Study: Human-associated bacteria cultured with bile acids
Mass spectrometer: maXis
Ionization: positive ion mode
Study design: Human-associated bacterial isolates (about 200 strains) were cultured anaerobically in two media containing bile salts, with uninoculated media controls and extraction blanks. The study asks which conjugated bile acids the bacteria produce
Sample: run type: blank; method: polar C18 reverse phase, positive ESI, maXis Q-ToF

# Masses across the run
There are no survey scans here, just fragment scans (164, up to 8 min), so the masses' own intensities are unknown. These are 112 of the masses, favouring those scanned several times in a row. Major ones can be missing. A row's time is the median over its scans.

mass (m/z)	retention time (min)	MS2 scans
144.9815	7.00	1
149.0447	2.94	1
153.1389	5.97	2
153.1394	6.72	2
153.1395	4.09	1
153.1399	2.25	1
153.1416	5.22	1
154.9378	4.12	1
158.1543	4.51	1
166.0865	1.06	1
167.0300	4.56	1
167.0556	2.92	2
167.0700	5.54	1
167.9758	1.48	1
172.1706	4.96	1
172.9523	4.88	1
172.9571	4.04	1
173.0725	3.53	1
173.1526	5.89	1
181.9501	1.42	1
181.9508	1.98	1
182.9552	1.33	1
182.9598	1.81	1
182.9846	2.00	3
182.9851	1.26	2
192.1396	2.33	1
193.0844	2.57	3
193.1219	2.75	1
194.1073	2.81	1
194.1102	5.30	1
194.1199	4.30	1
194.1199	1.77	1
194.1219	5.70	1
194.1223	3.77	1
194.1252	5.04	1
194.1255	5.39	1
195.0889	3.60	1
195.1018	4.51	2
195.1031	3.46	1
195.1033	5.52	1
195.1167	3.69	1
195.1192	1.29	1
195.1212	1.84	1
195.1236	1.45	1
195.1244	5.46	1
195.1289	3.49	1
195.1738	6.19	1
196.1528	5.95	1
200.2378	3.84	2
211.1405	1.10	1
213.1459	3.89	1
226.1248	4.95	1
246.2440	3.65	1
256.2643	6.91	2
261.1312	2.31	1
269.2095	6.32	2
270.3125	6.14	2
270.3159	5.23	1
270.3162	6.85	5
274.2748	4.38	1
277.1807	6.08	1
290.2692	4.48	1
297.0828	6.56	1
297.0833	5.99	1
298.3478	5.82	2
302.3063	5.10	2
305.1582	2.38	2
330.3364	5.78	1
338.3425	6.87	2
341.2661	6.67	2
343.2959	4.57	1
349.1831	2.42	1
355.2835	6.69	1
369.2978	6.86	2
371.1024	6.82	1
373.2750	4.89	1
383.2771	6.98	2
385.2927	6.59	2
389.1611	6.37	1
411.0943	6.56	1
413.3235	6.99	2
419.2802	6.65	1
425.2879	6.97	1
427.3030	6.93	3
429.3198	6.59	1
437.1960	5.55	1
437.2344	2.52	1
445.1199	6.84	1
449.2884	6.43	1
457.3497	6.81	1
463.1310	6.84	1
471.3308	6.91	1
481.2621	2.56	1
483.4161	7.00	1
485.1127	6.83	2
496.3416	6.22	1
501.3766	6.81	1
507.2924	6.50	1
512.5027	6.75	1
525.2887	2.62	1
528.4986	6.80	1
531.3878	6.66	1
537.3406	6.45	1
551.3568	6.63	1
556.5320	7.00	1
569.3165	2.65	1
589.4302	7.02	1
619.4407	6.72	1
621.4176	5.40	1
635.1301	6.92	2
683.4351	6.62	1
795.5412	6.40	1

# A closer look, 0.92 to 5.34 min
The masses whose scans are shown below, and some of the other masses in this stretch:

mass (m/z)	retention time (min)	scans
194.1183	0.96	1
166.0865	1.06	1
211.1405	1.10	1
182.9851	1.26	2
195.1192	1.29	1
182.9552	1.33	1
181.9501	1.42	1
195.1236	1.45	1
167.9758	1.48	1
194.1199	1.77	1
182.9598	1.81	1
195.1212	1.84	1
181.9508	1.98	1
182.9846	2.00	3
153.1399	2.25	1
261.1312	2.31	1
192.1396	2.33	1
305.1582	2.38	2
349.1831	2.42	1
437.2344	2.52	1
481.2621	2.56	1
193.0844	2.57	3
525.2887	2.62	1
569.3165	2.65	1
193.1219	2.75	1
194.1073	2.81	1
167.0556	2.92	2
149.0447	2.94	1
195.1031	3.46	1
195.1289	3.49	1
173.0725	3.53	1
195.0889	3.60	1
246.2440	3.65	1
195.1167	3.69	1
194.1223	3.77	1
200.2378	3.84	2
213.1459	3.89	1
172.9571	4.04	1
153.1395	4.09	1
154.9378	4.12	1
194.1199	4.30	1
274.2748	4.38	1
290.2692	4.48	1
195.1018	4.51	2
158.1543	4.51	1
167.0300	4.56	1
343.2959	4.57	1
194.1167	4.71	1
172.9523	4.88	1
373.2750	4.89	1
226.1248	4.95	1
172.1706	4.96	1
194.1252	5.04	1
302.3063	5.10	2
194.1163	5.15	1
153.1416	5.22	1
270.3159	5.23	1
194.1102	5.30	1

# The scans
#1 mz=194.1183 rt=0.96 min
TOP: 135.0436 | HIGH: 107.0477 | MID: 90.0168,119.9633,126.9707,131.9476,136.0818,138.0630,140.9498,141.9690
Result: Ion formula C11H16NO2+; adduct and structure open. This scan alone may not settle the call. Estimated probability 0.97.
Peak formulas, by exact mass: 135.0436 C8H7O2+ (C3H9N lost)

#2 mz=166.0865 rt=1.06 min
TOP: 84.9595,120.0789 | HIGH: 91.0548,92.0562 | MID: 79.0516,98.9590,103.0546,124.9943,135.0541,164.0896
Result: Ion formula probably C9H12NO2+. This scan alone may not settle the call. Much of the strong signal is not assigned to this ion.

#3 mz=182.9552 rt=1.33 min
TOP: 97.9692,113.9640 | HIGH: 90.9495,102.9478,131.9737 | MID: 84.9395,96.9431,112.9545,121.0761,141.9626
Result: Likely inorganic or metal-containing ion. Estimated probability 0.65.

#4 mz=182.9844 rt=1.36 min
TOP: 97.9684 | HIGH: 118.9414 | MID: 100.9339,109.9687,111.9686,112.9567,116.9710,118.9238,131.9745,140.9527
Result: Likely inorganic or metal-containing ion. Estimated probability 0.65.

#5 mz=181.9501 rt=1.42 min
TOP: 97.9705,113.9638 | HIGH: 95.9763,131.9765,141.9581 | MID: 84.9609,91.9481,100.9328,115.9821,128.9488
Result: Likely inorganic or metal-containing ion. Estimated probability 0.80.

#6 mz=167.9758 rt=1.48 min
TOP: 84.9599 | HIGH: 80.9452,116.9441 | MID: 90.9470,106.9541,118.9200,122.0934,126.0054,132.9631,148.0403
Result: Likely inorganic or metal-containing ion. Estimated probability 0.65.

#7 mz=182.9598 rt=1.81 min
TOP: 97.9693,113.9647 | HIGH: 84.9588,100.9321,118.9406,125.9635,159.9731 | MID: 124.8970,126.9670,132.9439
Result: Likely inorganic or metal-containing ion. Estimated probability 0.65.

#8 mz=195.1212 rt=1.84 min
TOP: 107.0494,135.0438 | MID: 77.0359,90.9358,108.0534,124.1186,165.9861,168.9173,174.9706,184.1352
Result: Ion formula C11H16NO2+; adduct and structure open. What was isolated is the M+1 isotope of that ion. Estimated probability 0.93.

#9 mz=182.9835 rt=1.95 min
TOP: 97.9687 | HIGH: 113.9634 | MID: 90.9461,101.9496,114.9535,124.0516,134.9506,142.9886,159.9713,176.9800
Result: Likely inorganic or metal-containing ion. Estimated probability 0.65.

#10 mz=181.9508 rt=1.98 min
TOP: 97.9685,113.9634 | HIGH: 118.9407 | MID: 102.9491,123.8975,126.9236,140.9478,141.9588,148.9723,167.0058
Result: Likely inorganic or metal-containing ion. Estimated probability 0.65.

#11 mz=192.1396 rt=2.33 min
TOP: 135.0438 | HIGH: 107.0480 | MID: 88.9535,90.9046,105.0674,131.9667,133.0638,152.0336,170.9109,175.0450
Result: Ion formula C12H18NO+; adduct and structure open. This scan alone may not settle the call. Much of the strong signal is not assigned to this ion.

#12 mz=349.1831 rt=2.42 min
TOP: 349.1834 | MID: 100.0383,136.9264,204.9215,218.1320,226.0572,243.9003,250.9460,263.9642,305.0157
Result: Ion formula probably C18H23F2N4O+. This scan alone may not settle the call.

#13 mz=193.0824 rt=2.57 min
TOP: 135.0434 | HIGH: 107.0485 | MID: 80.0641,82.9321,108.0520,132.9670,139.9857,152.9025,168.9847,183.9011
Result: Ion formula probably C9H14NaO3+. This scan alone may not settle the call.

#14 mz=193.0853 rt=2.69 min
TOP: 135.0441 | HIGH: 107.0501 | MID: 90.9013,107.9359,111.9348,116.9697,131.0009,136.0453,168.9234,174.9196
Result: Ion formula C11H13O3+; adduct and structure open. This scan alone may not settle the call. Estimated probability 0.98.
Peak formulas, by exact mass: 107.0501 C7H7O+ (C4H6O2 lost) | 135.0441 C8H7O2+ (C3H6O lost)
Ranked candidates for C11H12O3 [M+H]+: Piperonyl acetone, CC(=O)CCc1ccc2c(c1)OCO2, p=0.25 | 2,2-dimethyl-4H-1,3-benzodioxine-6-carbaldehyde, CC1(C)OCc2cc(C=O)ccc2O1, p=0.03 | 2,2-dimethyl-5-phenyl-1,3-dioxolan-4-one, CC1(C)OC(=O)C(c2ccccc2)O1, p=0.03 | none of these, p=0.69

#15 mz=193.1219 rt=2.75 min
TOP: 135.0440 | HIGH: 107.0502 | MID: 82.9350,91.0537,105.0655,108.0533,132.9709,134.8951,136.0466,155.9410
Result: C12H17O2+; most likely C12H16O2 as [M+H]+. No structure assigned. Estimated probability 0.77.
Peak formulas, by exact mass: 91.0537 C7H7+ | 135.0440 C8H7O2+ (C4H10 lost)

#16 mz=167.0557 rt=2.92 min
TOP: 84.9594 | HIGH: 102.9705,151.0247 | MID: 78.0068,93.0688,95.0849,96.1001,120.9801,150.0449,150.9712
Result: Ion formula probably C5H11O6+. This scan alone may not settle the call. Much of the strong signal is not assigned to this ion.

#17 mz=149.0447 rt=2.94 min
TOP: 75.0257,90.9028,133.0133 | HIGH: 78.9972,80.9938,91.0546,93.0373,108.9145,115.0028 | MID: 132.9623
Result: Ion formula probably C5H9O5+. This scan alone may not settle the call. Much of the strong signal is not assigned to this ion.

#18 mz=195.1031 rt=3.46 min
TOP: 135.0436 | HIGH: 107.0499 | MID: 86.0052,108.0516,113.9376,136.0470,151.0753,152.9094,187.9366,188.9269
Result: Low-mass fragments fit 107.0499 C7H7O+. No formula scored well. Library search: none.

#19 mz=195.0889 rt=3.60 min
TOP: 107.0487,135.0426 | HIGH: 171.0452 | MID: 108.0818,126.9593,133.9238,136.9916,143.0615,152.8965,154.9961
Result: Ion formula probably C8H11N4O2+. This scan alone may not settle the call. Estimated probability 0.70.
Peak formulas, by exact mass: 135.0426 C6H5N3O+•

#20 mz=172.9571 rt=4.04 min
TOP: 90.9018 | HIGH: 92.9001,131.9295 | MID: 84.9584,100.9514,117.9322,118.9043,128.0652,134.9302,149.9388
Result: Likely inorganic or metal-containing ion. Estimated probability 0.80.

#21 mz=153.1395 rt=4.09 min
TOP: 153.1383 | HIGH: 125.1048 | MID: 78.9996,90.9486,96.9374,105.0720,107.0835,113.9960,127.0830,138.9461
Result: Ion formula probably C9H17N2+. This scan alone may not settle the call.

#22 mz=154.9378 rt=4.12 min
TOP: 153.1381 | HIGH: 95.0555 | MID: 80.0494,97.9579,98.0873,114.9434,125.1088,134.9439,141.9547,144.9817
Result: No formula scored well. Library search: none.

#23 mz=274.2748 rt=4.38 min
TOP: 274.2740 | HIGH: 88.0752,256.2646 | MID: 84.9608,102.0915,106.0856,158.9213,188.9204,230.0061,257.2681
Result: Ion formula C16H36NO2+; adduct and structure open.

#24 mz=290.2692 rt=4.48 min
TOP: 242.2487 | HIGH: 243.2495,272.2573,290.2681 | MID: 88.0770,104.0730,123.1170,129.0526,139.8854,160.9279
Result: Ion formula C16H36NO3+; adduct and structure open. This scan alone may not settle the call. Estimated probability 0.93.
Peak formulas, by exact mass: 123.1170 C9H15+ | 242.2487 C15H32NO+ (CH4O2 lost) | 272.2573 C16H34NO2+ (H2O lost) | 290.2681 precursor

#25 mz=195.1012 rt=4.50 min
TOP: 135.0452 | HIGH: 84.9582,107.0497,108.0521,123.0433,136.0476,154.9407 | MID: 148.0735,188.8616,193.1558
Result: Ion formula probably C11H15O3+.

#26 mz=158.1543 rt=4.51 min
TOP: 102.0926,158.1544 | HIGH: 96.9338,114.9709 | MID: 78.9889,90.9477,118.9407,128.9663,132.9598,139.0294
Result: Ion formula probably C9H20NO+. This scan alone may not settle the call.

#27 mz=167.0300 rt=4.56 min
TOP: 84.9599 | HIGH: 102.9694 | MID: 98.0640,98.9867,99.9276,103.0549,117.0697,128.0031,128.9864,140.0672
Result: Likely inorganic or metal-containing ion. This scan alone may not settle the call. Estimated probability 0.57.

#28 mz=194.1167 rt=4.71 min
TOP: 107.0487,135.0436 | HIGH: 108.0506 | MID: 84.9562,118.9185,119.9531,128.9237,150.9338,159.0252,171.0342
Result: Ion formula probably C11H16NO2+. Estimated probability 0.57.
Peak formulas, by exact mass: 107.0487 C7H7O+ (C4H9NO lost) | 135.0436 C8H7O2+ (C3H9N lost)

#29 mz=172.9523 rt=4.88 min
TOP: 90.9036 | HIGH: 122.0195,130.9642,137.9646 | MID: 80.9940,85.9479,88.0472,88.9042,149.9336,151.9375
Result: Likely inorganic or metal-containing ion. Estimated probability 0.65.

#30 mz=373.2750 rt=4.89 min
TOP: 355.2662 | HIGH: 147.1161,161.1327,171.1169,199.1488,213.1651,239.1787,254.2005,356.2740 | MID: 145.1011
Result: Ion formula C24H37O3+; adduct and structure open.

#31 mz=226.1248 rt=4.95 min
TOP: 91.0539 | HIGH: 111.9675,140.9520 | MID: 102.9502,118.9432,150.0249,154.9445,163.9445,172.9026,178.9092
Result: Low-mass fragments fit 91.0539 C7H7+. Possible markers: 91.0539 (benzyl or tropylium). No formula scored well. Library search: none.

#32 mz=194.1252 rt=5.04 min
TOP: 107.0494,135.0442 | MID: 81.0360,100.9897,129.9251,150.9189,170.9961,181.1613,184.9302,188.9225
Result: No formula scored well. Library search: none.

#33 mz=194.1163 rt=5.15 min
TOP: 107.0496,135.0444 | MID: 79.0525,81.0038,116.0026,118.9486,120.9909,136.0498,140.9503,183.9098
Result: Ion formula C11H16NO2+; adduct and structure open. This scan alone may not settle the call. Estimated probability 0.96.
Peak formulas, by exact mass: 107.0496 C7H7O+ (C4H9NO lost) | 135.0444 C8H7O2+ (C3H9N lost)

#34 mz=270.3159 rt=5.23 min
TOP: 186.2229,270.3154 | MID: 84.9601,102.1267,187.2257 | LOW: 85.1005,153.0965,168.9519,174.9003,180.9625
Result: Ion formula C18H40N+; adduct and structure open. This scan alone may not settle the call.

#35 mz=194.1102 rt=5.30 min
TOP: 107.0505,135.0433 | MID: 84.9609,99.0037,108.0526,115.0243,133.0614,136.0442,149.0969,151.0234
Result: No formula scored well. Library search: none.

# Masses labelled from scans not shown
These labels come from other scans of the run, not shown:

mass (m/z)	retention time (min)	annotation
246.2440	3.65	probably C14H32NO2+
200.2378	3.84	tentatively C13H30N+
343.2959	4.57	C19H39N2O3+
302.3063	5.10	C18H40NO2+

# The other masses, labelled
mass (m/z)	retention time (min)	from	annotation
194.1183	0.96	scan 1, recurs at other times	probably C11H16NO2+ (perhaps background, or a peak's tail)
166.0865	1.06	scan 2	tentatively C9H12NO2+ (the spectrum may be mixed)
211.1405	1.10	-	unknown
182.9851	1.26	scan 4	probably an inorganic or metal-containing ion
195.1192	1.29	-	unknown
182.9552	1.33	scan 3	probably an inorganic or metal-containing ion
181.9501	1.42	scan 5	probably an inorganic or metal-containing ion
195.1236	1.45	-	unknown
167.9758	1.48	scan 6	probably an inorganic or metal-containing ion
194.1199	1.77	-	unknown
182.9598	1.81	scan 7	probably an inorganic or metal-containing ion
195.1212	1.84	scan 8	perhaps an isotope peak of C11H16NO2+
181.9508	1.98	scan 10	probably an inorganic or metal-containing ion
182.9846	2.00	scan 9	probably an inorganic or metal-containing ion
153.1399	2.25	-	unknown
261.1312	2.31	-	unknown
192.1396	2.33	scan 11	probably C12H18NO+ (the spectrum may be mixed)
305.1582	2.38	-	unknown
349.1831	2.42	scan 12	tentatively C18H23F2N4O+
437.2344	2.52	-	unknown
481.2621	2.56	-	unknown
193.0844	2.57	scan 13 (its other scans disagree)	tentatively C9H14NaO3+
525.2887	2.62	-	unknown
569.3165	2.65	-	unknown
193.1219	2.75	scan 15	probably C12H16O2 [M+H]+
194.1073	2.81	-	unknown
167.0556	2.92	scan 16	tentatively C5H11O6+ (the spectrum may be mixed)
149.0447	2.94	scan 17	tentatively C5H9O5+ (the spectrum may be mixed)
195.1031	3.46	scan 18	unknown
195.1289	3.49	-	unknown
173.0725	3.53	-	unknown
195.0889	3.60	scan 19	tentatively C8H11N4O2+
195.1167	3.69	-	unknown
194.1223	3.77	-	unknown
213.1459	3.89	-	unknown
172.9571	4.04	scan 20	probably an inorganic or metal-containing ion
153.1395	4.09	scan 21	tentatively C9H17N2+
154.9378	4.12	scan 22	unknown
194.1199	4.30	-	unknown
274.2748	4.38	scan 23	probably C16H36NO2+
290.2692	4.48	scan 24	probably C16H36NO3+
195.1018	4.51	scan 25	tentatively C11H15O3+
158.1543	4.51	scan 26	tentatively C9H20NO+
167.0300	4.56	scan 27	probably an inorganic or metal-containing ion
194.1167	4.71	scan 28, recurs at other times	tentatively C11H16NO2+ (perhaps background, or a peak's tail)
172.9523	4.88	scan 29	probably an inorganic or metal-containing ion
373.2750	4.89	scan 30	probably C24H37O3+
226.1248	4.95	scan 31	unknown
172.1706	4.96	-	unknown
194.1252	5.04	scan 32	unknown
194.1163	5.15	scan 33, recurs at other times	probably C11H16NO2+ (perhaps background, or a peak's tail)
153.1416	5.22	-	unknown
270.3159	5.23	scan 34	probably C18H40N+
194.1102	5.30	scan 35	unknown